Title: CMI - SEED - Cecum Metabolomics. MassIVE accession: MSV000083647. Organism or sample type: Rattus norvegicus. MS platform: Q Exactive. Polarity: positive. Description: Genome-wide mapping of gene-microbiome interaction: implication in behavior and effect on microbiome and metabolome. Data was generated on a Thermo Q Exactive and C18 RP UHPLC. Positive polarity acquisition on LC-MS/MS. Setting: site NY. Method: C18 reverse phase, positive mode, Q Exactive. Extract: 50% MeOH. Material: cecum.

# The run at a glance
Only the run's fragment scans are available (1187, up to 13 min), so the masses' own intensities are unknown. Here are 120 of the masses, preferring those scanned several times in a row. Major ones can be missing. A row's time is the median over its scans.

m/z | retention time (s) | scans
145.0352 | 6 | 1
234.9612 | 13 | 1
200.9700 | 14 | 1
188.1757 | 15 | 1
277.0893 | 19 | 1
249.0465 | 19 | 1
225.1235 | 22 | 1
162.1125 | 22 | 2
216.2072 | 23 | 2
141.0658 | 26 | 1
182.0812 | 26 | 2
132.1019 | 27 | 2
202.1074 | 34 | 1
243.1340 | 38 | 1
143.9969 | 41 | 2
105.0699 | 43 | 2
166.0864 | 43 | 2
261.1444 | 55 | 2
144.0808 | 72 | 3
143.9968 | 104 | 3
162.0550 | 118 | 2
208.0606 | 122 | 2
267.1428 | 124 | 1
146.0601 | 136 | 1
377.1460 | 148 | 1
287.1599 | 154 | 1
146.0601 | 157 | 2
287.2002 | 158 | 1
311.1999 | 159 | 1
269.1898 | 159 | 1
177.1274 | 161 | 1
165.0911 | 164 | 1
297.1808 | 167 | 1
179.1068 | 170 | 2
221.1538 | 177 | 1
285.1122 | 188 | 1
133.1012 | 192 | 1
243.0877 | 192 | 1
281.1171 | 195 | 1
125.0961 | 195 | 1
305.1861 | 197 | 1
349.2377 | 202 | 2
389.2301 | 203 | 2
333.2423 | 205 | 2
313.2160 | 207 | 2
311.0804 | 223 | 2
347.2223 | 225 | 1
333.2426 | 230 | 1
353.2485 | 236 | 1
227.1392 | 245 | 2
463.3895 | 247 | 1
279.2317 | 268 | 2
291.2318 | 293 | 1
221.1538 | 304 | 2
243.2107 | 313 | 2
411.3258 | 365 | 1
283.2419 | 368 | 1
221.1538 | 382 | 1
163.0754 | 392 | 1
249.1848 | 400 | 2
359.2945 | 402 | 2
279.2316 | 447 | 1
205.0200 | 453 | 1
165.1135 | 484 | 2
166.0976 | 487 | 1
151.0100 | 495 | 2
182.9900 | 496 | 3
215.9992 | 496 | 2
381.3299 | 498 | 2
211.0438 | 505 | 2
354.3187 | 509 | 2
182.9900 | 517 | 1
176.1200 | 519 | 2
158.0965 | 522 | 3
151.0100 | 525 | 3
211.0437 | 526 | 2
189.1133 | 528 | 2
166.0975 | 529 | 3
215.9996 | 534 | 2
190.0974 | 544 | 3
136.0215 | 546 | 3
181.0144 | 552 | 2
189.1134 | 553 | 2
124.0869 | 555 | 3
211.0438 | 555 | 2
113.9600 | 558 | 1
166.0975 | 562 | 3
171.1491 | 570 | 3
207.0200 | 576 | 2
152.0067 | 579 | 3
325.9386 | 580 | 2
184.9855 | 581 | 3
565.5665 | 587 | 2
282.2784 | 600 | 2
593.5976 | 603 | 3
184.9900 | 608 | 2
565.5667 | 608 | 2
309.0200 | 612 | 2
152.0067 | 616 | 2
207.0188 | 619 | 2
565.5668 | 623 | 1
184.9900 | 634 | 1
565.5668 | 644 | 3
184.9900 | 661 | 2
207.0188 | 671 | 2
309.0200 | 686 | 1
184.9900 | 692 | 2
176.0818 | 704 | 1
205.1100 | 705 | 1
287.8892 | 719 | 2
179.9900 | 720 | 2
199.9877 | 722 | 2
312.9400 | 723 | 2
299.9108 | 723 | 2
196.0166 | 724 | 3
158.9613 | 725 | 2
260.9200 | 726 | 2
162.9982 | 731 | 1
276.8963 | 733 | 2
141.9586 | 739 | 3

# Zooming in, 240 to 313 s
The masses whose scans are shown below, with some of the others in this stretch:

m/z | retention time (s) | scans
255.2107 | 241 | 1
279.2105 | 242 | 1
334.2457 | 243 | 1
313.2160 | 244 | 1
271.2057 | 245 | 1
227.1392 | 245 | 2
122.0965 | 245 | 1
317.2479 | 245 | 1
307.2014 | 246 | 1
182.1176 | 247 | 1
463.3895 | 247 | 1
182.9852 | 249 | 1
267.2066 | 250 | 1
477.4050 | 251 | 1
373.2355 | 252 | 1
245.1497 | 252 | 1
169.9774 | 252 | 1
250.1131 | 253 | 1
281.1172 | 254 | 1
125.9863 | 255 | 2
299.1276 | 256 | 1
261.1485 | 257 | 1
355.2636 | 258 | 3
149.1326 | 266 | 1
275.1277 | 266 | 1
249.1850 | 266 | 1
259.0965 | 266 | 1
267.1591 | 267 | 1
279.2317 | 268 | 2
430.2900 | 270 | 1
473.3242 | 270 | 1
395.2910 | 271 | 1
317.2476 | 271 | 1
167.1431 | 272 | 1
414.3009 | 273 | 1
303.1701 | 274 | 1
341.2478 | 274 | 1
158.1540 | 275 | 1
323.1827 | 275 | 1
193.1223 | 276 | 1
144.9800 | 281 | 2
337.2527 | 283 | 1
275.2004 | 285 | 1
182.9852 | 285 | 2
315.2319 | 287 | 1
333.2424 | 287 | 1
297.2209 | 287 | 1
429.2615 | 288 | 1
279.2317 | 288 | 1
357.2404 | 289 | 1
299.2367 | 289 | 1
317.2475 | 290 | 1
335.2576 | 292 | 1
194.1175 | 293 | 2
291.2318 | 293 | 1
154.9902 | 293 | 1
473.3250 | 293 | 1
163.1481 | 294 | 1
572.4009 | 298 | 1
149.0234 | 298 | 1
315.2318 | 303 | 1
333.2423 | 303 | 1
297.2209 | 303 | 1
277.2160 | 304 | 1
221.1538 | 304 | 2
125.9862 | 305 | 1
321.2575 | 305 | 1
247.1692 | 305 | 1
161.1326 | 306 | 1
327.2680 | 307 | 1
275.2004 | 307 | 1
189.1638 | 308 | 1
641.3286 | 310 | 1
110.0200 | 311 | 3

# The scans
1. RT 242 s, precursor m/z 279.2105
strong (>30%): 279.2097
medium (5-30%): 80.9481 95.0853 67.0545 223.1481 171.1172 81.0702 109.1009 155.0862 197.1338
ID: Best ion formula, uncertain: C21H27+.
Peak assignments:
279.2097: C21H27+ precursor
223.1481: C17H19+ (C4H8 lost)
171.1172: C13H15+
155.0862: C12H11+
109.1009: C8H13+
95.0853: C7H11+
81.0702: C6H9+
67.0545: C5H7+

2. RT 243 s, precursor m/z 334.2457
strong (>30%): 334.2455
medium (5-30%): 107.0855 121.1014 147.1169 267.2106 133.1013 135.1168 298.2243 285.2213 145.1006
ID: Best ion formula, uncertain: C21H33O3+. What was isolated is the M+1 isotope of that ion.

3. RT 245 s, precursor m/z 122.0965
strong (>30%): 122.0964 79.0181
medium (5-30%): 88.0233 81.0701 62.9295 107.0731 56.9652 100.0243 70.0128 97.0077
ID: Likely formula C8H11N ([M+H]+, ion C8H12N+).

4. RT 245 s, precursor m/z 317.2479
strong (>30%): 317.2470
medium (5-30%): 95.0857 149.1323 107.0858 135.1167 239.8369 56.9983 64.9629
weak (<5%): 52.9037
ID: Best ion formula, uncertain: C21H33O2+.
Peak assignments:
317.2470: C21H33O2+ precursor
149.1323: C11H17+
135.1167: C10H15+
107.0858: C8H11+
95.0857: C7H11+
Structure candidates for C21H32O2 [M+H]+, most likely first:
CC(=O)OC1CCC2C3CCC4CC=CCC4(C)C3CCC12C (22%)
CC12CCCC1C1CCC3=CC4(CCC3(C)C1CC2)OCCO4 (7%)
CC(=O)OC1CCC2C3CCC4C=CCCC4(C)C3CCC12C (7%)
something else (64%)

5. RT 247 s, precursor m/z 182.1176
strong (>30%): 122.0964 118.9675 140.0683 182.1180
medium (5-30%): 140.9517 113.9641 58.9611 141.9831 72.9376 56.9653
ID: Likely formula C10H15NO2 ([M+H]+, ion C10H16NO2+).

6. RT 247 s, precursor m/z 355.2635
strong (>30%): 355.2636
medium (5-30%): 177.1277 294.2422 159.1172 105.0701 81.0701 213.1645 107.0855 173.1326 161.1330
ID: Tentatively CC(CCC(=O)O)C1CCC2C3CC(=O)C4CC(O)CCC4(C)C3CCC12C or a related isomer (C24H38O4, [M+H-2H2O]+). Class: Steroids and steroid derivatives.
Peak assignments:
355.2636: C24H35O2+ precursor
213.1645: C16H21+
177.1277: C12H17O+
173.1326: C13H17+
161.1330: C12H17+
159.1172: C12H15+
107.0855: C8H11+
105.0701: C8H9+
81.0701: C6H9+

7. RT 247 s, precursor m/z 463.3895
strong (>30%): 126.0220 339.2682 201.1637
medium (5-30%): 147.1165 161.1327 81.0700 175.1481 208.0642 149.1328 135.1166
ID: Likely formula C28H50N2O3 ([M+H]+, ion C28H51N2O3+). Class: Steroids and steroid derivatives.
Peak assignments:
201.1637: C15H21+
175.1481: C13H19+
161.1327: C12H17+
149.1328: C11H17+
147.1165: C11H15+
135.1166: C10H15+
81.0700: C6H9+
Structure candidates for C28H50N2O3 [M+H]+, most likely first:
CC(CCC(=O)NCCCCN)C1CCC2C3CC(O)C4CC(O)CCC4(C)C3CCC12C (in silico) (16%)
something else (84%)

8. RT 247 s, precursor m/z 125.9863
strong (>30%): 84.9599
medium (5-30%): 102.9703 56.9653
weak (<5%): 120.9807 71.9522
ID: Probably not a sample metabolite as such: calcium adduct ion, CaC3H4NO2+.

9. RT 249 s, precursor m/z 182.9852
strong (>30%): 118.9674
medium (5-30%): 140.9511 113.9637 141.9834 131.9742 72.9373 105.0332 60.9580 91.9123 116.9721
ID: Likely inorganic or metal-containing ion.

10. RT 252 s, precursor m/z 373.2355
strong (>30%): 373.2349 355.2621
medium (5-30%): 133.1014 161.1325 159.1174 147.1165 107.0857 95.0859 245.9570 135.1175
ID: Best ion formula, uncertain: C21H34NaO4+. This scan alone may not settle the call.

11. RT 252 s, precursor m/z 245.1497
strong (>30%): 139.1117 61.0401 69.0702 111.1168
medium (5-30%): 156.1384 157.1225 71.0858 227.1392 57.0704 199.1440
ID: [M+H]+ of C11H20N2O4; best candidate, uncertain: 2-(carbamoylcarbamoyl)-2-ethyl-3-methylhexanoic acid, CCCC(C)C(CC)(C(=O)O)C(=O)NC(N)=O. Class: Carboxylic acids and derivatives.
Peak assignments:
227.1392: C11H19N2O3+ (H2O lost)
199.1440: C10H19N2O2+ (CH2O2 lost)
157.1225: C9H17O2+ (C2H4N2O2 lost)
156.1384: C9H18NO+ (C2H3NO3 lost)
139.1117: C9H15O+
111.1168: C8H15+
71.0858: C5H11+
69.0702: C5H9+
57.0704: C4H9+
Structure candidates for C11H20N2O4 [M+H]+, most likely first:
2-(carbamoylcarbamoyl)-2-ethyl-3-methylhexanoic acid, CCCC(C)C(CC)(C(=O)O)C(=O)NC(N)=O (67%)
something else (33%)

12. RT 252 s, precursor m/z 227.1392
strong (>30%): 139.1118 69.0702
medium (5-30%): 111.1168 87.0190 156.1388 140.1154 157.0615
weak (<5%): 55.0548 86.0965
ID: [M+H]+ of C11H18N2O3; best candidate, uncertain: pentobarbital, CCCC(C)C1(CC)C(=O)NC(=O)NC1=O. Class: Diazines.
Peak assignments:
157.0615: C6H9N2O3+ (C5H10 lost)
156.1388: C9H18NO+ (C2HNO2 lost)
139.1118: C9H15O+ (C2H4N2O2 lost)
111.1168: C8H15+
87.0190: C2H3N2O2+
69.0702: C5H9+
55.0548: C4H7+
Structure candidates for C11H18N2O3 [M+H]+, most likely first:
pentobarbital, CCCC(C)C1(CC)C(=O)NC(=O)NC1=O (66%)
Amobarbital, CCC1(CCC(C)C)C(=O)N=C(O)NC1=O (20%)
something else (14%)

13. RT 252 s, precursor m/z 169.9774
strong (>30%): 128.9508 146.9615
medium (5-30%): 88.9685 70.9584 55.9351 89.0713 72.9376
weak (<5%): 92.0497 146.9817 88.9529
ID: Likely inorganic or metal-containing ion.

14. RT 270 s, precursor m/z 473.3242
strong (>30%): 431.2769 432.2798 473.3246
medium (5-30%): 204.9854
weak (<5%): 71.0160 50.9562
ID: Best ion formula, uncertain: C27H46NaO5+.
Peak assignments:
473.3246: C27H46NaO5+ precursor
431.2769: C24H40NaO5+ (C3H6 lost)
Structure candidates for C27H46O5 [M+Na]+, most likely first:
CC(C)OC(=O)CCC(C)C1CCC2C3C(O)CC4CC(O)CCC4(C)C3CC(O)C12C (33%)
something else (67%)

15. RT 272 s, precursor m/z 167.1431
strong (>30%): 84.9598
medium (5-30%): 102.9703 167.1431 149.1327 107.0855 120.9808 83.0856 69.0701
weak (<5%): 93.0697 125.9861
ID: The ion is C11H19O+. Much of the strong signal is not assigned to this ion.

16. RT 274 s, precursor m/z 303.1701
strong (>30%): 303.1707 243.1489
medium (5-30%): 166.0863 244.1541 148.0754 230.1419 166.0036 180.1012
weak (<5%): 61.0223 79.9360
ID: Tentatively CCC1=C(C)C(=O)NC1=Cc1[nH]c(C)c(CCC(=O)O)c1C or a related isomer (C17H22N2O3, [M+H]+). Class: Tetrapyrroles and derivatives.
Peak assignments:
303.1707: C17H23N2O3+ precursor
243.1489: C15H19N2O+ (C2H4O2 lost)
180.1012: C10H14NO2+
166.0863: C9H12NO2+
148.0754: C9H10NO+
Structure candidates for C17H22N2O3 [M+H]+, most likely first:
CCC1=C(C)C(=O)NC1=Cc1[nH]c(C)c(CCC(=O)O)c1C (29%)
CCC1=C(CC)C(=Cc2[nH]cc(CCC(=O)O)c2C)NC1=O (5%)
CCC1=C(C)C(=O)NC1=Cc1cc(C)c(CCCC(=O)O)[nH]1 (4%)
something else (62%)

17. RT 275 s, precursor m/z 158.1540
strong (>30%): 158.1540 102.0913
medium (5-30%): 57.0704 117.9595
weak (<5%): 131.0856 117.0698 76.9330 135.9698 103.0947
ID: Likely formula C9H19NO ([M+H]+, ion C9H20NO+). This scan alone may not settle the call.
Peak assignments:
158.1540: C9H20NO+ precursor
102.0913: C5H12NO+ (C4H8 lost)
57.0704: C4H9+

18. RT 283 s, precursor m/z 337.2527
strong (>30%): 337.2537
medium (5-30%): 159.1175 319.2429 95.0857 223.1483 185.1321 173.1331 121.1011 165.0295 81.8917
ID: Best ion formula, uncertain: C24H33O+.
Peak assignments:
337.2537: C24H33O+ precursor
319.2429: C24H31+ (H2O lost)
223.1483: C17H19+
185.1321: C14H17+
173.1331: C13H17+
159.1175: C12H15+
121.1011: C9H13+
95.0857: C7H11+
Structure candidates for C24H32O [M+H]+, most likely first:
4-benzyl-2-butyl-3,5,5-tris(prop-2-enyl)-2H-furan, C=CCC1=C(Cc2ccccc2)C(CC=C)(CC=C)OC1CCCC (10%)
C=C=C(CC(C)C=CC(=O)C1=CCCC=C1)C1C(C)C=CCC1(C)C (9%)
C=CC1CC2=CC(=O)CCC2C2CCC3(C)C(C=CC)C(=C)CC3C12 (7%)
something else (74%)

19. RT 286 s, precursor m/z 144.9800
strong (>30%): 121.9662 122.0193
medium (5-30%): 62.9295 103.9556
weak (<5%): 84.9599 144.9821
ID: Likely inorganic or metal-containing ion.

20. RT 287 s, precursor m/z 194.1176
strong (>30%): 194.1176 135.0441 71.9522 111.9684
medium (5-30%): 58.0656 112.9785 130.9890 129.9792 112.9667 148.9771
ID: Likely formula C11H16NO2 ([M]+, ion C11H16NO2+).

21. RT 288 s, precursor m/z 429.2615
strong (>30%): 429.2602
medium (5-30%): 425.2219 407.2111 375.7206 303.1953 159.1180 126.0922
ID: Best ion formula, uncertain: C24H38NaO5+. This scan alone may not settle the call.

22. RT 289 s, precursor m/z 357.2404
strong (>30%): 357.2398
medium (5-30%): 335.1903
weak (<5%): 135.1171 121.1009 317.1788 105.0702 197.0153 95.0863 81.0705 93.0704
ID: Best ion formula, uncertain: C21H34NaO3+. This scan alone may not settle the call.

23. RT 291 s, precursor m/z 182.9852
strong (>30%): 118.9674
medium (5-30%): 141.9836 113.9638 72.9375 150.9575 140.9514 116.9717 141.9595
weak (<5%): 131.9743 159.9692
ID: Likely inorganic or metal-containing ion.

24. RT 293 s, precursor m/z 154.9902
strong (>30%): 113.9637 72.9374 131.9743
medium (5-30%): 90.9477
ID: Likely inorganic or metal-containing ion.

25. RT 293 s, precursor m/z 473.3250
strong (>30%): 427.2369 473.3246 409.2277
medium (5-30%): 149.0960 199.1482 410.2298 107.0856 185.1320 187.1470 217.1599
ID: Best ion formula, uncertain: C29H45O5+. This scan alone may not settle the call. Much of the strong signal is not assigned to this ion.

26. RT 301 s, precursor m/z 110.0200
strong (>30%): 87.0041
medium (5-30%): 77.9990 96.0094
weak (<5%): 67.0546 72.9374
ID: Likely inorganic or metal-containing ion. This scan alone may not settle the call.

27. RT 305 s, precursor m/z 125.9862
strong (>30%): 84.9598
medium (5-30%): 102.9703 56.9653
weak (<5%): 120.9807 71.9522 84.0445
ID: Probably not a sample metabolite as such: calcium adduct ion, CaC3H4NO2+.

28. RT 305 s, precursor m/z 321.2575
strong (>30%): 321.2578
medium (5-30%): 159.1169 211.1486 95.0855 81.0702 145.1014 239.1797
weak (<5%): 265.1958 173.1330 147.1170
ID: Best ion formula, uncertain: C24H33+.
Peak assignments:
321.2578: C24H33+ precursor
265.1958: C20H25+ (C4H8 lost)
239.1797: C18H23+ (C6H10 lost)
211.1486: C16H19+
173.1330: C13H17+
159.1169: C12H15+
147.1170: C11H15+
145.1014: C11H13+
95.0855: C7H11+
81.0702: C6H9+

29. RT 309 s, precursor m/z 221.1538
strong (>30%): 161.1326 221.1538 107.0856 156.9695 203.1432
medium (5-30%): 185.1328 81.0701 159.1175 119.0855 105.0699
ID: Likely formula C14H20O2 ([M+H]+, ion C14H21O2+).
Peak assignments:
221.1538: C14H21O2+ precursor
203.1432: C14H19O+ (H2O lost)
185.1328: C14H17+ (2 H2O lost)
161.1326: C12H17+ (C2H4O2 lost)
159.1175: C12H15+ (C2H6O2 lost)
119.0855: C9H11+
107.0856: C8H11+
105.0699: C8H9+
81.0701: C6H9+

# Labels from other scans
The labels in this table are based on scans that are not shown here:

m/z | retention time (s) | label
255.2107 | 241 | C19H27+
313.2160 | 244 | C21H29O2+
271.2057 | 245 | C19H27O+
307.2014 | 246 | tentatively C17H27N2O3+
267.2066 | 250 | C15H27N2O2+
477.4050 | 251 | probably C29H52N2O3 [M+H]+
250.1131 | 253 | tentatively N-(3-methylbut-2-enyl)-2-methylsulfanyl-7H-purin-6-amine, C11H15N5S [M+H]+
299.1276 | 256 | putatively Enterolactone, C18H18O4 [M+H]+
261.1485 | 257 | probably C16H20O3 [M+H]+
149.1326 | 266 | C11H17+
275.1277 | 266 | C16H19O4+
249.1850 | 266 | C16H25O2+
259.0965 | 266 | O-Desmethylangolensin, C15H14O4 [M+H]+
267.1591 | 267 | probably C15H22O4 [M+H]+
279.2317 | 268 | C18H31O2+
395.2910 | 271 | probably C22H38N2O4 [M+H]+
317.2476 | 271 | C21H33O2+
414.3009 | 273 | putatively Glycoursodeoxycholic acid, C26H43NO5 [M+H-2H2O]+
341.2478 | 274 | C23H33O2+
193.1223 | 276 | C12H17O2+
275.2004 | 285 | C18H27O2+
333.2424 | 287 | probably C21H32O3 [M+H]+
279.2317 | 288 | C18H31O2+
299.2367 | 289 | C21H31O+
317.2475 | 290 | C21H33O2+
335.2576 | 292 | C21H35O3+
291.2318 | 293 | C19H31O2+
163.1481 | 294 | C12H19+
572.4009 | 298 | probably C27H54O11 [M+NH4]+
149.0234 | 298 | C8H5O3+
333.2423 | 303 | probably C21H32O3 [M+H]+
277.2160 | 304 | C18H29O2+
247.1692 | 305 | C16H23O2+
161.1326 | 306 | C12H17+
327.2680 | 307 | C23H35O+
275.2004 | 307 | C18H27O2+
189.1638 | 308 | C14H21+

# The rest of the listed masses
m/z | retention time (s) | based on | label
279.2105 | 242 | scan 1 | tentatively C21H27+
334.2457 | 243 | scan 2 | perhaps an isotope peak of C21H33O3+
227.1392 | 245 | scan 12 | tentatively pentobarbital, C11H18N2O3 [M+H]+
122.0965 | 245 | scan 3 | probably C8H11N [M+H]+
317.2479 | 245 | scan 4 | tentatively C21H33O2+
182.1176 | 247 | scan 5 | probably C10H15NO2 [M+H]+
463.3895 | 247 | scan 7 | probably C28H50N2O3 [M+H]+
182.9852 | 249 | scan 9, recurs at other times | probably an inorganic or metal-containing ion (perhaps background, or a peak's tail)
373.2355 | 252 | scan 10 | tentatively C21H34NaO4+
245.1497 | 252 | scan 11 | tentatively 2-(carbamoylcarbamoyl)-2-ethyl-3-methylhexanoic acid, C11H20N2O4 [M+H]+
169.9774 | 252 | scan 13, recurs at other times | probably an inorganic or metal-containing ion (perhaps background, or a peak's tail)
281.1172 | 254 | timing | probably [M+H-H2O]+ of the molecule that gives 299.1276 (putatively Enterolactone)
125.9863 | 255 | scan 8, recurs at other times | probably a calcium adduct ion (perhaps background, or a peak's tail)
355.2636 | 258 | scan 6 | tentatively CC(CCC(=O)O)C1CCC2C3CC(=O)C4CC(O)CCC4(C)C3CCC12C or an isomer, C24H38O4 [M+H-2H2O]+
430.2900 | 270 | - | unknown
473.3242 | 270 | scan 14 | tentatively C27H46NaO5+
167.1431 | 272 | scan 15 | probably C11H19O+ (the spectrum may be mixed)
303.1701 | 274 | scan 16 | tentatively CCC1=C(C)C(=O)NC1=Cc1[nH]c(C)c(CCC(=O)O)c1C or an isomer, C17H22N2O3 [M+H]+
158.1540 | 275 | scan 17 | probably C9H19NO [M+H]+
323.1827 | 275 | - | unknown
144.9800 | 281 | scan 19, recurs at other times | probably an inorganic or metal-containing ion (perhaps background, or a peak's tail)
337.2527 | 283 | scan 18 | tentatively C24H33O+
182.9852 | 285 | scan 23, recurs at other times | probably an inorganic or metal-containing ion (perhaps background, or a peak's tail)
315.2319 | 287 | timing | probably [M+H-H2O]+ of the molecule that gives 333.2424 (C21H32O3)
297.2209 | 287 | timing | probably [M+H-2H2O]+ of the molecule that gives 333.2424 (C21H32O3)
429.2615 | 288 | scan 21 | tentatively C24H38NaO5+
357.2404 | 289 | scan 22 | tentatively C21H34NaO3+
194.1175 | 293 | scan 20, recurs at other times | probably C11H16NO2 [M]+ (perhaps background, or a peak's tail)
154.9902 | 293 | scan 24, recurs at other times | probably an inorganic or metal-containing ion (perhaps background, or a peak's tail)
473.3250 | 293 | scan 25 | tentatively C29H45O5+ (the spectrum may be mixed)
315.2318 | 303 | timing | probably [M+H-H2O]+ of the molecule that gives 333.2423 (C21H32O3)
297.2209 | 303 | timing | probably [M+H-2H2O]+ of the molecule that gives 333.2423 (C21H32O3)
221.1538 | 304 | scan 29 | probably C14H20O2 [M+H]+
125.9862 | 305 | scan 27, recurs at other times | probably a calcium adduct ion (perhaps background, or a peak's tail)
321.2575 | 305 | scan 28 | tentatively C24H33+
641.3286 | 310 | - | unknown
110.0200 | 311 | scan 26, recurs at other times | probably an inorganic or metal-containing ion (perhaps background, or a peak's tail)

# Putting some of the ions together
- At 256 s, 2 masses probably come from one molecule, putatively Enterolactone (C18H18O4): 299.1276 [M+H]+ and 281.1172 [M+H-H2O]+.
- At 287 s, 3 masses probably come from one molecule, C21H32O3: 333.2424 [M+H]+, 315.2319 [M+H-H2O]+ and 297.2209 [M+H-2H2O]+.
- At 303 s, 3 masses probably come from one molecule, C21H32O3: 333.2423 [M+H]+, 315.2318 [M+H-H2O]+ and 297.2209 [M+H-2H2O]+.